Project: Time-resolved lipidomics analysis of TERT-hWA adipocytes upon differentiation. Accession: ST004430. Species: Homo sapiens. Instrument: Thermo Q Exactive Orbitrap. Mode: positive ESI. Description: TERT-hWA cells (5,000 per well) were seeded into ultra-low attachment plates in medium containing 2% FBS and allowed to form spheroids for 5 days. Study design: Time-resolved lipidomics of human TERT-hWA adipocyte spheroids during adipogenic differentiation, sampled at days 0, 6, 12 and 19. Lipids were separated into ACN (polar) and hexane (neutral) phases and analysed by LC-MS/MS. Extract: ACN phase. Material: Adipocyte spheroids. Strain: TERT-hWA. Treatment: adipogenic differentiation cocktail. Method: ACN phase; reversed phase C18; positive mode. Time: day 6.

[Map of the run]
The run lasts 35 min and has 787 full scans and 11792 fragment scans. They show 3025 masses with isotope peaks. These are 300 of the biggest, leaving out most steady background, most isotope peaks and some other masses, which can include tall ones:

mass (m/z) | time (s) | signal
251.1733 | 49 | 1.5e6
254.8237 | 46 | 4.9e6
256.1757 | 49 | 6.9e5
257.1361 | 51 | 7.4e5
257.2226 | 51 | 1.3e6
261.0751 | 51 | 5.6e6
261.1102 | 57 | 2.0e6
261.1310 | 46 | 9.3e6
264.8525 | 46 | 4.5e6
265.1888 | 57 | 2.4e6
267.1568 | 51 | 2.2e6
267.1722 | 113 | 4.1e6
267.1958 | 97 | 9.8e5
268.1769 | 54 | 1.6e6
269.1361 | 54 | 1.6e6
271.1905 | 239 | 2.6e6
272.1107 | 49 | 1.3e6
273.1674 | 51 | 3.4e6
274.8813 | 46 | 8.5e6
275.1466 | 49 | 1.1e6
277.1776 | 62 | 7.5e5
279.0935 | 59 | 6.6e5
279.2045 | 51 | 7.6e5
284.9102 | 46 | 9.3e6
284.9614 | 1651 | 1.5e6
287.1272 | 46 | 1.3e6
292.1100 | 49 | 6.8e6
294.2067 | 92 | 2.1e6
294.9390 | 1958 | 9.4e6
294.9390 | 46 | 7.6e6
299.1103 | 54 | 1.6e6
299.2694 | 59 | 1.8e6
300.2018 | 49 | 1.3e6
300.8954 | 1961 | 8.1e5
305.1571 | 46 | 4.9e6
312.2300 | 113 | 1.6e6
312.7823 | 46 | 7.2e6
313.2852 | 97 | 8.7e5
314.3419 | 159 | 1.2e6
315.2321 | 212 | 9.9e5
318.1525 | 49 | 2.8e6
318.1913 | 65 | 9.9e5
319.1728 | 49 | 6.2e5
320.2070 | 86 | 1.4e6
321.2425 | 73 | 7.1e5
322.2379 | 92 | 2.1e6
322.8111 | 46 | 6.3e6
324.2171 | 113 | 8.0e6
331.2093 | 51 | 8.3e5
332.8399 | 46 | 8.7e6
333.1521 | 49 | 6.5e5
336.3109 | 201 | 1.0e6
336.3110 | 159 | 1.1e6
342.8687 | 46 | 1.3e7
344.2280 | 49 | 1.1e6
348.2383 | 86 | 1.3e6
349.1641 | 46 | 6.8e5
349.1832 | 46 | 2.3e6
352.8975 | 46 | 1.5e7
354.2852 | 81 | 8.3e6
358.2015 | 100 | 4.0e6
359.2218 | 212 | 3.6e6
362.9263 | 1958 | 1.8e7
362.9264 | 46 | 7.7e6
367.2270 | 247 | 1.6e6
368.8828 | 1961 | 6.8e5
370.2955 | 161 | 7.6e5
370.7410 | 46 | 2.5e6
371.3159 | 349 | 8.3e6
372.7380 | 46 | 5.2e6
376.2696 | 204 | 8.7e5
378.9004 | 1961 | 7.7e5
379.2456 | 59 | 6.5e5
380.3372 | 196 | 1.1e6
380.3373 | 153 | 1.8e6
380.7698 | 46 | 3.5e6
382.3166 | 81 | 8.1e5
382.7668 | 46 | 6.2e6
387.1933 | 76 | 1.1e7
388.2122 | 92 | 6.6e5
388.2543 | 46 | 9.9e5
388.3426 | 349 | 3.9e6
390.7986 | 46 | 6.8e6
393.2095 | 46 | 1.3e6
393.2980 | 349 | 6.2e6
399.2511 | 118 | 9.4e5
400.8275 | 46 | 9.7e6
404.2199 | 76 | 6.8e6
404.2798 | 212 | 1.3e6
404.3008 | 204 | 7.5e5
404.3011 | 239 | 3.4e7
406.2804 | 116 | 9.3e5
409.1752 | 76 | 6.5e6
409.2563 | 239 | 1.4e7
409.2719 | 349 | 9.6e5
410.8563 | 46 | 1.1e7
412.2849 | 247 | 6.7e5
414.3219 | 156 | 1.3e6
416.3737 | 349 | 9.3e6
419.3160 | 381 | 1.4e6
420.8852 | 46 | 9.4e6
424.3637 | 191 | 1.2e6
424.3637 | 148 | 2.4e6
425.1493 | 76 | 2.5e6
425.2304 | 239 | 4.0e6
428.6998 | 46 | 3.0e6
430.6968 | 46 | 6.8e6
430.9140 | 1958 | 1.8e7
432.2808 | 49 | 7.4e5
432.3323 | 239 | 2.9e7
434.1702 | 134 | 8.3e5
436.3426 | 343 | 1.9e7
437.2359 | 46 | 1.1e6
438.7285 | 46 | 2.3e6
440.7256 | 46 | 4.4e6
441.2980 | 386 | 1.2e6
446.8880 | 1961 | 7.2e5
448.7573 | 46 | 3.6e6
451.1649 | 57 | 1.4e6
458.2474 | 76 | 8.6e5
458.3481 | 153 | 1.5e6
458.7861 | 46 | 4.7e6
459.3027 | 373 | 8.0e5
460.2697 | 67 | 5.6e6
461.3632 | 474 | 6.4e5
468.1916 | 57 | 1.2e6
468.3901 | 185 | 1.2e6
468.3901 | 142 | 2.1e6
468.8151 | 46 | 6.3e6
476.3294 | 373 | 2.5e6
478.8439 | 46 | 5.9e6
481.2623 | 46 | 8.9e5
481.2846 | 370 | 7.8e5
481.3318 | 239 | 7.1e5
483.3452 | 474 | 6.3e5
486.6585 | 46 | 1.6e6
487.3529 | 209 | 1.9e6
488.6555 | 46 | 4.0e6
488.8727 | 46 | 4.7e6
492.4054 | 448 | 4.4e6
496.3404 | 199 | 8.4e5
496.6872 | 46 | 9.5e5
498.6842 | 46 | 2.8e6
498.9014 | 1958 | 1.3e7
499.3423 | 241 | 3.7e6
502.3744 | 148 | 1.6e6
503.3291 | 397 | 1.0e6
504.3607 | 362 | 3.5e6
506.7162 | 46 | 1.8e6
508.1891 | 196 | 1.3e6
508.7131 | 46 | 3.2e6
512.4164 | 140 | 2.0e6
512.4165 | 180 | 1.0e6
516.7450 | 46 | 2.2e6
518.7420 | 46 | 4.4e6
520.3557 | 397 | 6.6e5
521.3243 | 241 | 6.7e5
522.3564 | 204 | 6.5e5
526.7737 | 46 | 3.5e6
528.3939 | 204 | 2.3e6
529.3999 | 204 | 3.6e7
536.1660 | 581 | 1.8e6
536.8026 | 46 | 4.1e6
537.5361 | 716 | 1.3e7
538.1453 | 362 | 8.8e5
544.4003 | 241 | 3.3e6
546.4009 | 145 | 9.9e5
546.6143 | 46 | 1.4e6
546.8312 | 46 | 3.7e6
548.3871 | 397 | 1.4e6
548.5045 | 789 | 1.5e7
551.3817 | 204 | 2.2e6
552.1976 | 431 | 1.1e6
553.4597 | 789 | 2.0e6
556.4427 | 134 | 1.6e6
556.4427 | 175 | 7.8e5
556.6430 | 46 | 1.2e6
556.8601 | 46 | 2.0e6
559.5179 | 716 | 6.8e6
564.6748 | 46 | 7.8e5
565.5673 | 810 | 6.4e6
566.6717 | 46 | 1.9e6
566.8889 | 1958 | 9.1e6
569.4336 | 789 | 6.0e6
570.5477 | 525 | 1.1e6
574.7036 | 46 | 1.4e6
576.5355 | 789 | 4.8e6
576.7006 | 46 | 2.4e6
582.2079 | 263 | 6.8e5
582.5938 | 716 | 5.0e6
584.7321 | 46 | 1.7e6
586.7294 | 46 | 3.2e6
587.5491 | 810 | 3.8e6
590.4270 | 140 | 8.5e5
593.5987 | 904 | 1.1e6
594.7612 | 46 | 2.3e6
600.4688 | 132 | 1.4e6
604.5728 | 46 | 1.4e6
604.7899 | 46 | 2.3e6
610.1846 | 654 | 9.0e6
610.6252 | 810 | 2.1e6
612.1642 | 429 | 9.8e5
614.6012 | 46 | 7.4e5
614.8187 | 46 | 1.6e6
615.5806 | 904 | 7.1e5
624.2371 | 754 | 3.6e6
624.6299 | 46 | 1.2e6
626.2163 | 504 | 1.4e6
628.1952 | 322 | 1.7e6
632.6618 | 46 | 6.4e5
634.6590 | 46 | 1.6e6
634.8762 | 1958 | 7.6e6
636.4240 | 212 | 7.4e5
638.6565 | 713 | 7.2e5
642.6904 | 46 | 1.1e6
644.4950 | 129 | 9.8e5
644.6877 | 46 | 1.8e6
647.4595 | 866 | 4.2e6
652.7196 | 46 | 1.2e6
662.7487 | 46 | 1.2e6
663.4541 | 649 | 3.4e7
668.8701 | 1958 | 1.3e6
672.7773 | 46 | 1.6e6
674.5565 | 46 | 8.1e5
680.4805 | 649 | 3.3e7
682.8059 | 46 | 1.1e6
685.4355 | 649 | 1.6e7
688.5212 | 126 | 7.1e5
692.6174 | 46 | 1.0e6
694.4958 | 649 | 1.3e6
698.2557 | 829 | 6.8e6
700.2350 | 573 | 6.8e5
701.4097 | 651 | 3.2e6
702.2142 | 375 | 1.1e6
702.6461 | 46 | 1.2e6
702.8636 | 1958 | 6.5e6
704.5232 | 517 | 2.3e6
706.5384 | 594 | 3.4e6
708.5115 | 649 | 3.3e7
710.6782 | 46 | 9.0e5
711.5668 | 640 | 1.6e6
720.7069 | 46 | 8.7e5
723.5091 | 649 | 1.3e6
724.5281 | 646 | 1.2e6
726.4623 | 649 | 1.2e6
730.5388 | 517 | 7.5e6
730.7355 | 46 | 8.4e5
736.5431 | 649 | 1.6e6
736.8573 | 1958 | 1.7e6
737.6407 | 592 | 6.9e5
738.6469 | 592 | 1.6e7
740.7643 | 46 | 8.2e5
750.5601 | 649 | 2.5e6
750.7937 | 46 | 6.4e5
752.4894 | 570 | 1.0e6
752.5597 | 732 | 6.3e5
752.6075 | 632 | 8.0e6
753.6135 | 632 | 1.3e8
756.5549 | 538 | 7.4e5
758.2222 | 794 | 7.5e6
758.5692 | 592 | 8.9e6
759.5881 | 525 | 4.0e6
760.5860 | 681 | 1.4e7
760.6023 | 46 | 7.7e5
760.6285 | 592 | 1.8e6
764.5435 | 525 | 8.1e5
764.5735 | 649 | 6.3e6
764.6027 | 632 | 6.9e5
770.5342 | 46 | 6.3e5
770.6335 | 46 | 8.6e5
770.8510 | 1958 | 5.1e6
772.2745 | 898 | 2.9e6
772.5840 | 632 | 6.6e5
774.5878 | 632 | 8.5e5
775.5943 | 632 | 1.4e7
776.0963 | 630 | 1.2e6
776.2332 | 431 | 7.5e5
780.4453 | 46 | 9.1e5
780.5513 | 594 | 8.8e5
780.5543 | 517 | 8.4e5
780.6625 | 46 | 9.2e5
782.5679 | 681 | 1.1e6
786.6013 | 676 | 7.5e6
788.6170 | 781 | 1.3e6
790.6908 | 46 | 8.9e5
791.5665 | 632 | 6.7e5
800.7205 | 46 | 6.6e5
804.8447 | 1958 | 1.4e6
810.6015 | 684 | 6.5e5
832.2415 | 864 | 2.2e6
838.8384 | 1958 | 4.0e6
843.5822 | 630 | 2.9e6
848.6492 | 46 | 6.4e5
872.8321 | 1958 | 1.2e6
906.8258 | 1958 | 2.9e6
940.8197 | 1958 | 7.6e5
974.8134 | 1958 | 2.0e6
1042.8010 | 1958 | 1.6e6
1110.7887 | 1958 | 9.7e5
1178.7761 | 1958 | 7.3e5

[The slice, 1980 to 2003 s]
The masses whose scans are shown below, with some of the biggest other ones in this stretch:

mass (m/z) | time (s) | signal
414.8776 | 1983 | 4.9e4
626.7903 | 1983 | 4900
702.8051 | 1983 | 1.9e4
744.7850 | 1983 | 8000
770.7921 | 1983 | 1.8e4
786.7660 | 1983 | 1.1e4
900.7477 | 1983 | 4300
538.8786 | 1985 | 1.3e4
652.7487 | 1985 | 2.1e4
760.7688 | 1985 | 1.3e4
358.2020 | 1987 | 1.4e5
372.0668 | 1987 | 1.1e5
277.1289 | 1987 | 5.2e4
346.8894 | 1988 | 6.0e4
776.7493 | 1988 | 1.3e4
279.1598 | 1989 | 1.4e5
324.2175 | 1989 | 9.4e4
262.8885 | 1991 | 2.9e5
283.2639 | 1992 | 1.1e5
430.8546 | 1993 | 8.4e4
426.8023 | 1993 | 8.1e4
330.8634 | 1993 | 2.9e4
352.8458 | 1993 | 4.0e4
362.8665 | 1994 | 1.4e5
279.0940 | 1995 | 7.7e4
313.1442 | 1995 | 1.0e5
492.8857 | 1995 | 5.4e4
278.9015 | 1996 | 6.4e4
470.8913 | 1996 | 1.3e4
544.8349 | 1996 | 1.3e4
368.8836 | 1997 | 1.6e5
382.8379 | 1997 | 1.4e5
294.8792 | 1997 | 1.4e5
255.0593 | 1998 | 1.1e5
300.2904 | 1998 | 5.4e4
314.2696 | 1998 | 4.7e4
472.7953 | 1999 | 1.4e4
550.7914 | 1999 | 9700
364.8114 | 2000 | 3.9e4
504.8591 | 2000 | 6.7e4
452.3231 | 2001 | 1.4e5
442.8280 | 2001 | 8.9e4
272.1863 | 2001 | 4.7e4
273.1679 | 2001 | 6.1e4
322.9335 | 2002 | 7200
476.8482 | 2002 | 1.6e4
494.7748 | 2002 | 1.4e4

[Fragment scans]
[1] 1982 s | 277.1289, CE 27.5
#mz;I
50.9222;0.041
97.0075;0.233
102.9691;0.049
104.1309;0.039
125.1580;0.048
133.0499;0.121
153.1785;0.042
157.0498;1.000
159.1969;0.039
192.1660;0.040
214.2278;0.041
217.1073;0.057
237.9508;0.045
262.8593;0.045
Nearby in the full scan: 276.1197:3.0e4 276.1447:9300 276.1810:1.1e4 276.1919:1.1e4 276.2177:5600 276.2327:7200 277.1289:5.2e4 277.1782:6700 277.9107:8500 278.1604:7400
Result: Likely Triethyl citrate, CCOC(=O)CC(O)(CC(=O)OCC)C(=O)OCC (C12H20O7, [M+H]+). A better scan would help confirm this.
Possible structures for C12H20O7 [M+H]+ (probability): Triethyl citrate, CCOC(=O)CC(O)(CC(=O)OCC)C(=O)OCC (0.88); something else (0.12)
Fragment ions: 217.1073: C10H17O5+ loss of C2H4O2; 157.0498: C7H9O4+; 133.0499: C5H9O4+

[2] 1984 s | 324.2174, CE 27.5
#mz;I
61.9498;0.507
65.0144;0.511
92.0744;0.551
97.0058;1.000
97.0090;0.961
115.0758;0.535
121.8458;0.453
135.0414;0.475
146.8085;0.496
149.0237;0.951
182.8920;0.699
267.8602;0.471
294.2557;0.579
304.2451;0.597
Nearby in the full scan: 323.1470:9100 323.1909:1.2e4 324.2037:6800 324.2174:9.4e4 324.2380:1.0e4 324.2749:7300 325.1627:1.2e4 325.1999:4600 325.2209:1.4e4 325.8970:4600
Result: The ion is C18H30NO4+. A better scan would help confirm this. Much of the strong signal is not assigned to this ion.

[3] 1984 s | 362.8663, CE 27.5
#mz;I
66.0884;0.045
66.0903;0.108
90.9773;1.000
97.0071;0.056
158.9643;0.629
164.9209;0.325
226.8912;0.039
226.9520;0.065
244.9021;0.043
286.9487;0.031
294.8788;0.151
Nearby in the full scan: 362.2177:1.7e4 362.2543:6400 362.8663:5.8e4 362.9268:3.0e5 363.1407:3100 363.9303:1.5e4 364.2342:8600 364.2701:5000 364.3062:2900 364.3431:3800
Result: Reads as inorganic or metal-containing ion. The spectrum may be mixed.

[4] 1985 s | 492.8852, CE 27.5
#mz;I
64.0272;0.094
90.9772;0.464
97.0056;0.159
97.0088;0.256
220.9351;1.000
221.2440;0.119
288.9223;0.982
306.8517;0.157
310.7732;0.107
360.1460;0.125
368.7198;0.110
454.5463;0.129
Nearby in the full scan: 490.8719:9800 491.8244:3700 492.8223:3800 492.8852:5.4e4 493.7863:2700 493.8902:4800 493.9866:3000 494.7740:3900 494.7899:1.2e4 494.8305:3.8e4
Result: Reads as inorganic or metal-containing ion.

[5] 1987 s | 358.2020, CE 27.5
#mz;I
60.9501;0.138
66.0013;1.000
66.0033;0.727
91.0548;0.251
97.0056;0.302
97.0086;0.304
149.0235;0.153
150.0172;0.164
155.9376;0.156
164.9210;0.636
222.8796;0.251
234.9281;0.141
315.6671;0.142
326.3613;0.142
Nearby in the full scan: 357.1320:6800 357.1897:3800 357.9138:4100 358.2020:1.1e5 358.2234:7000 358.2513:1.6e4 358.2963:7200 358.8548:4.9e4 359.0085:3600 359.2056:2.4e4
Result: Best ion formula, uncertain: C21H28NO4+. A better scan would help confirm this. Much of the strong signal is not assigned to this ion.

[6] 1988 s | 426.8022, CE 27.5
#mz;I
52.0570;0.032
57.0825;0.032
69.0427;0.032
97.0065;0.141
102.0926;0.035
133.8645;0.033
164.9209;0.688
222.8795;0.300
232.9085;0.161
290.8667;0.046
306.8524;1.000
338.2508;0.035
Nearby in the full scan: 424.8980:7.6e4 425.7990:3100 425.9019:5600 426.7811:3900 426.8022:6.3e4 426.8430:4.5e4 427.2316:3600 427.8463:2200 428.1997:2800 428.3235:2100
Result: Reads as inorganic or metal-containing ion.

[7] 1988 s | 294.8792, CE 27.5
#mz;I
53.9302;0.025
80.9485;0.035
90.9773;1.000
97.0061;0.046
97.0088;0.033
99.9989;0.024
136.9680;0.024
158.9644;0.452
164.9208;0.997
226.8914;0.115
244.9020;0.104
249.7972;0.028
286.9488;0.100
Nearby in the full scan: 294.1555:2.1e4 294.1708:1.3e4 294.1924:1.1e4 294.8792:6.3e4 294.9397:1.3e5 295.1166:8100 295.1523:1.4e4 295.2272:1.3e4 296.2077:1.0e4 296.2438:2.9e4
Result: Reads as inorganic or metal-containing ion. The spectrum may be mixed.

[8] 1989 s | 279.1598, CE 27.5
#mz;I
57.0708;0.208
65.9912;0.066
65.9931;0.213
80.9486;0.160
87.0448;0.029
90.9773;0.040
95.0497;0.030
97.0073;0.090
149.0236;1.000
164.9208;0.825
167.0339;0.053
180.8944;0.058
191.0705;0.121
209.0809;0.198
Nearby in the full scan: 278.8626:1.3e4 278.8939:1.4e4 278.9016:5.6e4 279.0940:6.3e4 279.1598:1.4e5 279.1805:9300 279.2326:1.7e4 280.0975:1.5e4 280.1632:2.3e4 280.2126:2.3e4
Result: The ion is C16H23O4+. A better scan would help confirm this. The spectrum may be mixed.
Possible structures for C16H22O4 [M+H]+ (probability): O=C1CCC2(CC1)OOC1(O2)C2CC3CC(C2)CC1C3 (0.10); something else (0.90)
Fragment ions: 209.0809: C11H13O4+ loss of C5H10; 191.0705: C11H11O3+ loss of C5H12O; 167.0339: C8H7O4+; 149.0236: C8H5O3+; 57.0708: C4H9+

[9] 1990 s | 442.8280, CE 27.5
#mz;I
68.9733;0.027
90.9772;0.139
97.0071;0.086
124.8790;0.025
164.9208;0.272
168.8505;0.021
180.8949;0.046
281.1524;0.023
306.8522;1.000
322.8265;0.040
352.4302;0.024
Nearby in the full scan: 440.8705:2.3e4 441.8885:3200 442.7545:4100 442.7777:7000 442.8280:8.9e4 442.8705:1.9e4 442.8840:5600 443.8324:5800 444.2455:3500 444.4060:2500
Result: Reads as inorganic or metal-containing ion.

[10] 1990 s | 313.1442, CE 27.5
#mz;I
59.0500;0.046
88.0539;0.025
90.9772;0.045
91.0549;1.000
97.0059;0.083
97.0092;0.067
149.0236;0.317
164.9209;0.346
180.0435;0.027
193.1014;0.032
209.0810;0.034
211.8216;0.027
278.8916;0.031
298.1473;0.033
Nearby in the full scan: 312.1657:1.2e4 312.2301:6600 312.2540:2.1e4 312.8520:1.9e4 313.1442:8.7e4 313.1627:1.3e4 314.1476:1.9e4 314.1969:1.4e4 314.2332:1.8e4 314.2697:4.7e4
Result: [M+H]+ of C19H20O4; probably Benzyl butyl phthalate, CCCCOC(=O)c1ccccc1C(=O)OCc1ccccc1 or a near isomer. Likely class: Benzene and substituted derivatives. A better scan would help confirm this.
Fragment ions: 149.0236: C8H5O3+; 91.0549: C7H7+; 59.0500: C3H7O+

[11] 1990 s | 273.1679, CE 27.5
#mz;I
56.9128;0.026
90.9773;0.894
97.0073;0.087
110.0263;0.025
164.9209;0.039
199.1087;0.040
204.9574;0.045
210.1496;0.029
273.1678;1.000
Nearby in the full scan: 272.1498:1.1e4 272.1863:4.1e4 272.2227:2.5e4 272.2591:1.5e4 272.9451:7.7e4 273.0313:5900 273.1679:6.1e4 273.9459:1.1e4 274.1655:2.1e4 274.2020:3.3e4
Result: The ion is C12H26NaO5+. This ion alone may not settle the call. The spectrum may be mixed.

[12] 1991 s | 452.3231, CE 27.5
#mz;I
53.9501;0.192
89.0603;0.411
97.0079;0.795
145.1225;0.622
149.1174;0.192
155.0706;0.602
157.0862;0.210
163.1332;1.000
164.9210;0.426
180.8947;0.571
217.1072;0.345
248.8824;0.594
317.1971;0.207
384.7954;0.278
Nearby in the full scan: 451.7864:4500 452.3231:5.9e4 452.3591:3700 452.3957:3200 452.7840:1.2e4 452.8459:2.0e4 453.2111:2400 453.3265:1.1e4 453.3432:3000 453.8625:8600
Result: [M+NH4]+ of C22H42O8; best candidate, uncertain: Bis[2-(2-butoxyethoxy)ethyl] hexandioate, CCCCOCCOCCOC(=O)CCCCC(=O)OCCOCCOCCCC.

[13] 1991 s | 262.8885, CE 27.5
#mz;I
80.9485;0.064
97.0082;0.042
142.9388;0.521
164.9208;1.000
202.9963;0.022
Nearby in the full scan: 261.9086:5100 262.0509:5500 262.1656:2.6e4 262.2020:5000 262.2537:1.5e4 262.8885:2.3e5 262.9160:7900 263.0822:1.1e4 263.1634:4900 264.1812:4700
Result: Reads as inorganic or metal-containing ion.

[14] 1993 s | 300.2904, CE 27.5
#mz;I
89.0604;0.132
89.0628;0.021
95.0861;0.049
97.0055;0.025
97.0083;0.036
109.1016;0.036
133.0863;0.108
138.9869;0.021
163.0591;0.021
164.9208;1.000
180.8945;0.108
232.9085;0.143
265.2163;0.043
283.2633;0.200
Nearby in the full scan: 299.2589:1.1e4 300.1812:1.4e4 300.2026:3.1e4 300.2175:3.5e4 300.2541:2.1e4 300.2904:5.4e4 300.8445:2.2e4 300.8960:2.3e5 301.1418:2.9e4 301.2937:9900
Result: Best ion formula, uncertain: C18H38NO2+. Much of the strong signal is not assigned to this ion. The spectrum may be mixed.

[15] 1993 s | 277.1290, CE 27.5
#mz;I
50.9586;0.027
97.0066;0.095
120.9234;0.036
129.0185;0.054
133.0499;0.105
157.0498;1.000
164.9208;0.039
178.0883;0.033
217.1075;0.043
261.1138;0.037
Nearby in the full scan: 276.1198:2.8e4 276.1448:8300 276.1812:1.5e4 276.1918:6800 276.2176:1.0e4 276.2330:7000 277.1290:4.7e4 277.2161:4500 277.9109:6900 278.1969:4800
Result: Likely Triethyl citrate, CCOC(=O)CC(O)(CC(=O)OCC)C(=O)OCC (C12H20O7, [M+H]+). Likely class: Carboxylic acids and derivatives.
Possible structures for C12H20O7 [M+H]+ (probability): Triethyl citrate, CCOC(=O)CC(O)(CC(=O)OCC)C(=O)OCC (0.85); something else (0.15)
Fragment ions: 217.1075: C10H17O5+ loss of C2H4O2; 157.0498: C7H9O4+; 133.0499: C5H9O4+; 129.0185: C5H5O4+

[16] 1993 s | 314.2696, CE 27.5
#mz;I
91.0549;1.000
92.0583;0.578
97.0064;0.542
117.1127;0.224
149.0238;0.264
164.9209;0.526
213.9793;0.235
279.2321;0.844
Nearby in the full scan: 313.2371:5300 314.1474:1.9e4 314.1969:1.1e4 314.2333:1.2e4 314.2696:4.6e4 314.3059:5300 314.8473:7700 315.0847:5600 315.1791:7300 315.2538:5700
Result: A weak lead: FA 18:2;O, C18H32O3, [M+NH4]+. The spectrum may be mixed.

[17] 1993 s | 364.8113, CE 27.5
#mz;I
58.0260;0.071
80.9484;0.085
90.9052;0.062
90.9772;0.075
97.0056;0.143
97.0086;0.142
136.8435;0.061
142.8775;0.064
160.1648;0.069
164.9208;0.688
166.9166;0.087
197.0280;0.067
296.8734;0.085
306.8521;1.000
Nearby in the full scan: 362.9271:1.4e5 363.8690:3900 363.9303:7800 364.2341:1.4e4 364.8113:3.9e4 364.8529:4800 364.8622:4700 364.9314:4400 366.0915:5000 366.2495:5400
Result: Reads as inorganic or metal-containing ion.

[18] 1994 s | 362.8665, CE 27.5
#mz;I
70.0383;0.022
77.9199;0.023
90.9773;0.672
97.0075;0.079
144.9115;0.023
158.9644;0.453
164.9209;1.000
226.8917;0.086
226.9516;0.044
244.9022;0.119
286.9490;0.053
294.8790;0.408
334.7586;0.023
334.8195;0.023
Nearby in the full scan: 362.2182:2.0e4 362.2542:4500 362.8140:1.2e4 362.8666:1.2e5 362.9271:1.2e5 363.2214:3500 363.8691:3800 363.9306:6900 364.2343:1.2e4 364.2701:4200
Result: Reads as inorganic or metal-containing ion. The spectrum may be mixed.

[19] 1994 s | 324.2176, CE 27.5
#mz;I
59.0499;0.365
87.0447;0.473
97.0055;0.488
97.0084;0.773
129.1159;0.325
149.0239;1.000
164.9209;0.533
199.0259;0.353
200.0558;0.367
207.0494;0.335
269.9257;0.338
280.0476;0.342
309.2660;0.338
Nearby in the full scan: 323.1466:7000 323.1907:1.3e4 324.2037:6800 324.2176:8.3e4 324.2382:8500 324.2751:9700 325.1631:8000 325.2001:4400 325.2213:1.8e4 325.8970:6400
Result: The ion is C18H30NO4+. A better scan would help confirm this. Much of the strong signal is not assigned to this ion.

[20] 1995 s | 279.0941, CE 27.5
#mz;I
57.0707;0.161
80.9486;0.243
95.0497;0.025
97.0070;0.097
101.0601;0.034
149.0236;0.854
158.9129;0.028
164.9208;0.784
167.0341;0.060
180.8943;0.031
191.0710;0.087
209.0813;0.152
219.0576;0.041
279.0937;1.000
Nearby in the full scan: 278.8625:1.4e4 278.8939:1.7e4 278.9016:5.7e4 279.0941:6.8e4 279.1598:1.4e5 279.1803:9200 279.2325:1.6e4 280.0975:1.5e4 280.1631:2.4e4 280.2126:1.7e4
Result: Best ion formula, uncertain: C18H16OP+. Much of the strong signal is not assigned to this ion. The spectrum may be mixed.

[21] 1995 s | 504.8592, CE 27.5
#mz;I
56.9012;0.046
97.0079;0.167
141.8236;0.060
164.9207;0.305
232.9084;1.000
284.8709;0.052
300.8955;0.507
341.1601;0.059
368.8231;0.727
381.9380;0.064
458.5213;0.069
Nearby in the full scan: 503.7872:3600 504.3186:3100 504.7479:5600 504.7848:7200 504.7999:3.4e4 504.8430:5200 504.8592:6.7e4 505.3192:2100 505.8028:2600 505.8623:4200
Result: Reads as inorganic or metal-containing ion.

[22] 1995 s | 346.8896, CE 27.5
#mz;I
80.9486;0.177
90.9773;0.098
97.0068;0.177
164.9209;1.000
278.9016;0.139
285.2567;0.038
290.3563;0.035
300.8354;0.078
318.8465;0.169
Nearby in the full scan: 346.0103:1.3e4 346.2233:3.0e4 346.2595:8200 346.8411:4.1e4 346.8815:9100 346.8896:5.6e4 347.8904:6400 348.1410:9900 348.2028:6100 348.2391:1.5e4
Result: Reads as inorganic or metal-containing ion.

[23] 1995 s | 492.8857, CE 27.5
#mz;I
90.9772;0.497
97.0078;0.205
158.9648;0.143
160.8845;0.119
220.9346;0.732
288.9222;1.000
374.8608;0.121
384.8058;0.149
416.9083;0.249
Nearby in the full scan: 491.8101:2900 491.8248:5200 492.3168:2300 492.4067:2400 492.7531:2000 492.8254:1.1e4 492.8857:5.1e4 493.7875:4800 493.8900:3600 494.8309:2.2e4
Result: Reads as inorganic or metal-containing ion.

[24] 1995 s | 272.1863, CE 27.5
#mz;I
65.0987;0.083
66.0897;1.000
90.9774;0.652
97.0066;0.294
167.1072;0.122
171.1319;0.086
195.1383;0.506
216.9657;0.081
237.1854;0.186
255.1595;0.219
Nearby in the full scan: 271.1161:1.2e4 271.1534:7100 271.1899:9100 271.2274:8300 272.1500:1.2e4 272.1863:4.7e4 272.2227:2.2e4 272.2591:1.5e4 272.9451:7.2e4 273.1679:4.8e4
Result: Best ion formula, uncertain: C14H26NO4+. This spectrum alone may not be enough to confirm it. Much of the strong signal is not assigned to this ion. The spectrum may be mixed.

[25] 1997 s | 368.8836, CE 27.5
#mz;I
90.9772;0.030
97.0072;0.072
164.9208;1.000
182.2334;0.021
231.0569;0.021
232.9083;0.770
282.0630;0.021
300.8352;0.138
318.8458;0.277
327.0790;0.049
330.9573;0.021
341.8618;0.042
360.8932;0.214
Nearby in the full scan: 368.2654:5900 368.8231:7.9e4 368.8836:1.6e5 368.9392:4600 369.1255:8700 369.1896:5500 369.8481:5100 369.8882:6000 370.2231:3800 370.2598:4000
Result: Reads as inorganic or metal-containing ion.

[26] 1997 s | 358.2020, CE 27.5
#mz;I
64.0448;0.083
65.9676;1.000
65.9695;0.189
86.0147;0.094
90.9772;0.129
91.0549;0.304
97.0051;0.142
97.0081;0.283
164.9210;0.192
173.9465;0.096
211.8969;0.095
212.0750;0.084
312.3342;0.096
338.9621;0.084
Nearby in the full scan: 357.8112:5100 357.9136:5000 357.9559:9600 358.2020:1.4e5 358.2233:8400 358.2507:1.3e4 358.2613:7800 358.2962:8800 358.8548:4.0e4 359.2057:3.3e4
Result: Best ion formula, uncertain: C21H28NO4+. A better scan would help confirm this. Much of the strong signal is not assigned to this ion.

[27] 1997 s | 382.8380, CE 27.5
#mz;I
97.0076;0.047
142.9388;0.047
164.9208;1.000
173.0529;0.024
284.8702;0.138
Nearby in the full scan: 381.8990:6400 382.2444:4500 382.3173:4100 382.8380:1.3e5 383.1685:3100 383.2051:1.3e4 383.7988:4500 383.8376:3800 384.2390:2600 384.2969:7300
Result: Reads as inorganic or metal-containing ion.

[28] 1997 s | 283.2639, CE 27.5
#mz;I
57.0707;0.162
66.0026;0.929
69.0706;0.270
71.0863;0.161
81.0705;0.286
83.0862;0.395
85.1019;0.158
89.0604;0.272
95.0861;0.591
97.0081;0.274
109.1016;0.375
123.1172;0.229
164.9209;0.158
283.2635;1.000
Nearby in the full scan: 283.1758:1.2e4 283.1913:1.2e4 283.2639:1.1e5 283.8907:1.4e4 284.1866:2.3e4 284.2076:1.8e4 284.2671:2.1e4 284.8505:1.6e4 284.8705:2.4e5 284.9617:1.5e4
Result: C18H35O2+; most likely C18H34O2 as [M+H]+. No structure assigned.
Fragment ions: 283.2635: C18H35O2+ (precursor); 123.1172: C9H15+; 109.1016: C8H13+; 95.0861: C7H11+; 85.1019: C6H13+; 83.0862: C6H11+; 81.0705: C6H9+; 71.0863: C5H11+; 69.0706: C5H9+; 57.0707: C4H9+

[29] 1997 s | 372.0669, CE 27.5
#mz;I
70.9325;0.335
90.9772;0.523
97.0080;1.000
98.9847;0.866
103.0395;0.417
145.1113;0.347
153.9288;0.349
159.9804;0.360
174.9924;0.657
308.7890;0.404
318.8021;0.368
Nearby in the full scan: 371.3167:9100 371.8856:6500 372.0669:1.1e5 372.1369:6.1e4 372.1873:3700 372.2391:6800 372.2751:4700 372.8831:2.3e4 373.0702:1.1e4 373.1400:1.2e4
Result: Reads as inorganic or metal-containing ion.

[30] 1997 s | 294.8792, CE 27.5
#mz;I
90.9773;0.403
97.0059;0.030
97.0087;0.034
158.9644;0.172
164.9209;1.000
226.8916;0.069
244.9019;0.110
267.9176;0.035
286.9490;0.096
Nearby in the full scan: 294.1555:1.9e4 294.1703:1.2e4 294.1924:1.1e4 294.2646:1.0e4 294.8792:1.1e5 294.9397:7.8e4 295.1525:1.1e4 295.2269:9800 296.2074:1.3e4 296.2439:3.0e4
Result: Reads as inorganic or metal-containing ion. The spectrum may be mixed.

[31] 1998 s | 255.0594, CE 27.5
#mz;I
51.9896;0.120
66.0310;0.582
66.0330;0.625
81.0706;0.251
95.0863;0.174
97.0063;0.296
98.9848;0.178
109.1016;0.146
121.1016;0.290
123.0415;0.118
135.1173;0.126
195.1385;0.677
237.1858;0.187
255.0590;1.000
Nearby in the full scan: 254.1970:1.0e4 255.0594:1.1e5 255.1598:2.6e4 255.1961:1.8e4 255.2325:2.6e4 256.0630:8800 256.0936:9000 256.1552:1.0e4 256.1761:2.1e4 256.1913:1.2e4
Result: No annotation.

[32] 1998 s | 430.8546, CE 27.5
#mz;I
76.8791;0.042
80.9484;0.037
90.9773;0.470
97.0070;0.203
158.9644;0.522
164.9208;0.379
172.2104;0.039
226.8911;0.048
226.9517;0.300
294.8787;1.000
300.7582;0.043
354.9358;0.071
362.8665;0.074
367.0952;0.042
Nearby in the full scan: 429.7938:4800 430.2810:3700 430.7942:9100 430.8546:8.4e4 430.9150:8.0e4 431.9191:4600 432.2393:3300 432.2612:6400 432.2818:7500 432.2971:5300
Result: Reads as inorganic or metal-containing ion. The spectrum may be mixed.

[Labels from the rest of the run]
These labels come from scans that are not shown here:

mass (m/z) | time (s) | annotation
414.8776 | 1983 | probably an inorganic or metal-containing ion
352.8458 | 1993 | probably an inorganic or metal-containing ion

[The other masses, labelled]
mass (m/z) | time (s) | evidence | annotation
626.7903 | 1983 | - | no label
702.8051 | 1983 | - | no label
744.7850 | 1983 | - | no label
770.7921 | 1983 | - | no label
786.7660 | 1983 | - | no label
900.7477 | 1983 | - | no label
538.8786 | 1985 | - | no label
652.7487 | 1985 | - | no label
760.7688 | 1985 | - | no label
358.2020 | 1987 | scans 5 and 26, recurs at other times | tentatively C21H28NO4+ (the spectrum may be mixed) (perhaps background, or a peak's tail)
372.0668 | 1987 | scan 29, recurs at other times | probably an inorganic or metal-containing ion (perhaps background, or a peak's tail)
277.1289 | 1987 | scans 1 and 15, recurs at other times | likely Triethyl citrate, C12H20O7 [M+H]+, usually a lab contaminant (perhaps background, or a peak's tail)
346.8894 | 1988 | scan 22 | probably an inorganic or metal-containing ion
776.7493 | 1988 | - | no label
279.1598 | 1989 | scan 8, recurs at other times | probably C16H23O4+ (the spectrum may be mixed) (perhaps background, or a peak's tail)
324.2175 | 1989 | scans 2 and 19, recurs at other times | probably C18H30NO4+ (the spectrum may be mixed) (perhaps background, or a peak's tail)
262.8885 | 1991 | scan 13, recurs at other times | probably an inorganic or metal-containing ion (perhaps background, or a peak's tail)
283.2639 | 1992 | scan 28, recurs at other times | probably C18H34O2 [M+H]+ (perhaps background, or a peak's tail)
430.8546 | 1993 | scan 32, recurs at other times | probably an inorganic or metal-containing ion (perhaps background, or a peak's tail)
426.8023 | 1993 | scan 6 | probably an inorganic or metal-containing ion
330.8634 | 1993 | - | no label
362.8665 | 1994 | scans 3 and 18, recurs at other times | probably an inorganic or metal-containing ion (perhaps background, or a peak's tail)
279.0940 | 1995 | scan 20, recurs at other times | tentatively C18H16OP+ (the spectrum may be mixed) (perhaps background, or a peak's tail)
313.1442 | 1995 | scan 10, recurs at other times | likely Benzyl butyl phthalate or an isomer, C19H20O4 [M+H]+, usually a lab contaminant (perhaps background, or a peak's tail)
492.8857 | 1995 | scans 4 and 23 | probably an inorganic or metal-containing ion
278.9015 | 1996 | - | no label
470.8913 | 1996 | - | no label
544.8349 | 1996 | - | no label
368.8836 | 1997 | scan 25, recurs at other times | probably an inorganic or metal-containing ion (perhaps background, or a peak's tail)
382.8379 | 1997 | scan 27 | probably an inorganic or metal-containing ion
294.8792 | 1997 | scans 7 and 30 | probably an inorganic or metal-containing ion
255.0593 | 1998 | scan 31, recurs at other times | no label (perhaps background, or a peak's tail)
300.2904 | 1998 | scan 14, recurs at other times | tentatively C18H38NO2+ (the spectrum may be mixed) (perhaps background, or a peak's tail)
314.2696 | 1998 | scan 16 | tentatively FA 18:2;O, C18H32O3 [M+NH4]+ (the spectrum may be mixed)
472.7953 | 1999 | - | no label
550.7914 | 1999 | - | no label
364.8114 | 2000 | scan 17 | probably an inorganic or metal-containing ion
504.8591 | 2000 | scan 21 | probably an inorganic or metal-containing ion
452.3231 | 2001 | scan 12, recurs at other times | tentatively Bis[2-(2-butoxyethoxy)ethyl] hexandioate, C22H42O8 [M+NH4]+, usually a lab contaminant (perhaps background, or a peak's tail)
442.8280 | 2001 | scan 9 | probably an inorganic or metal-containing ion
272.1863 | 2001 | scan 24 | tentatively C14H26NO4+ (the spectrum may be mixed)
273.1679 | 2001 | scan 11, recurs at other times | probably C12H26NaO5+ (the spectrum may be mixed) (perhaps background, or a peak's tail)
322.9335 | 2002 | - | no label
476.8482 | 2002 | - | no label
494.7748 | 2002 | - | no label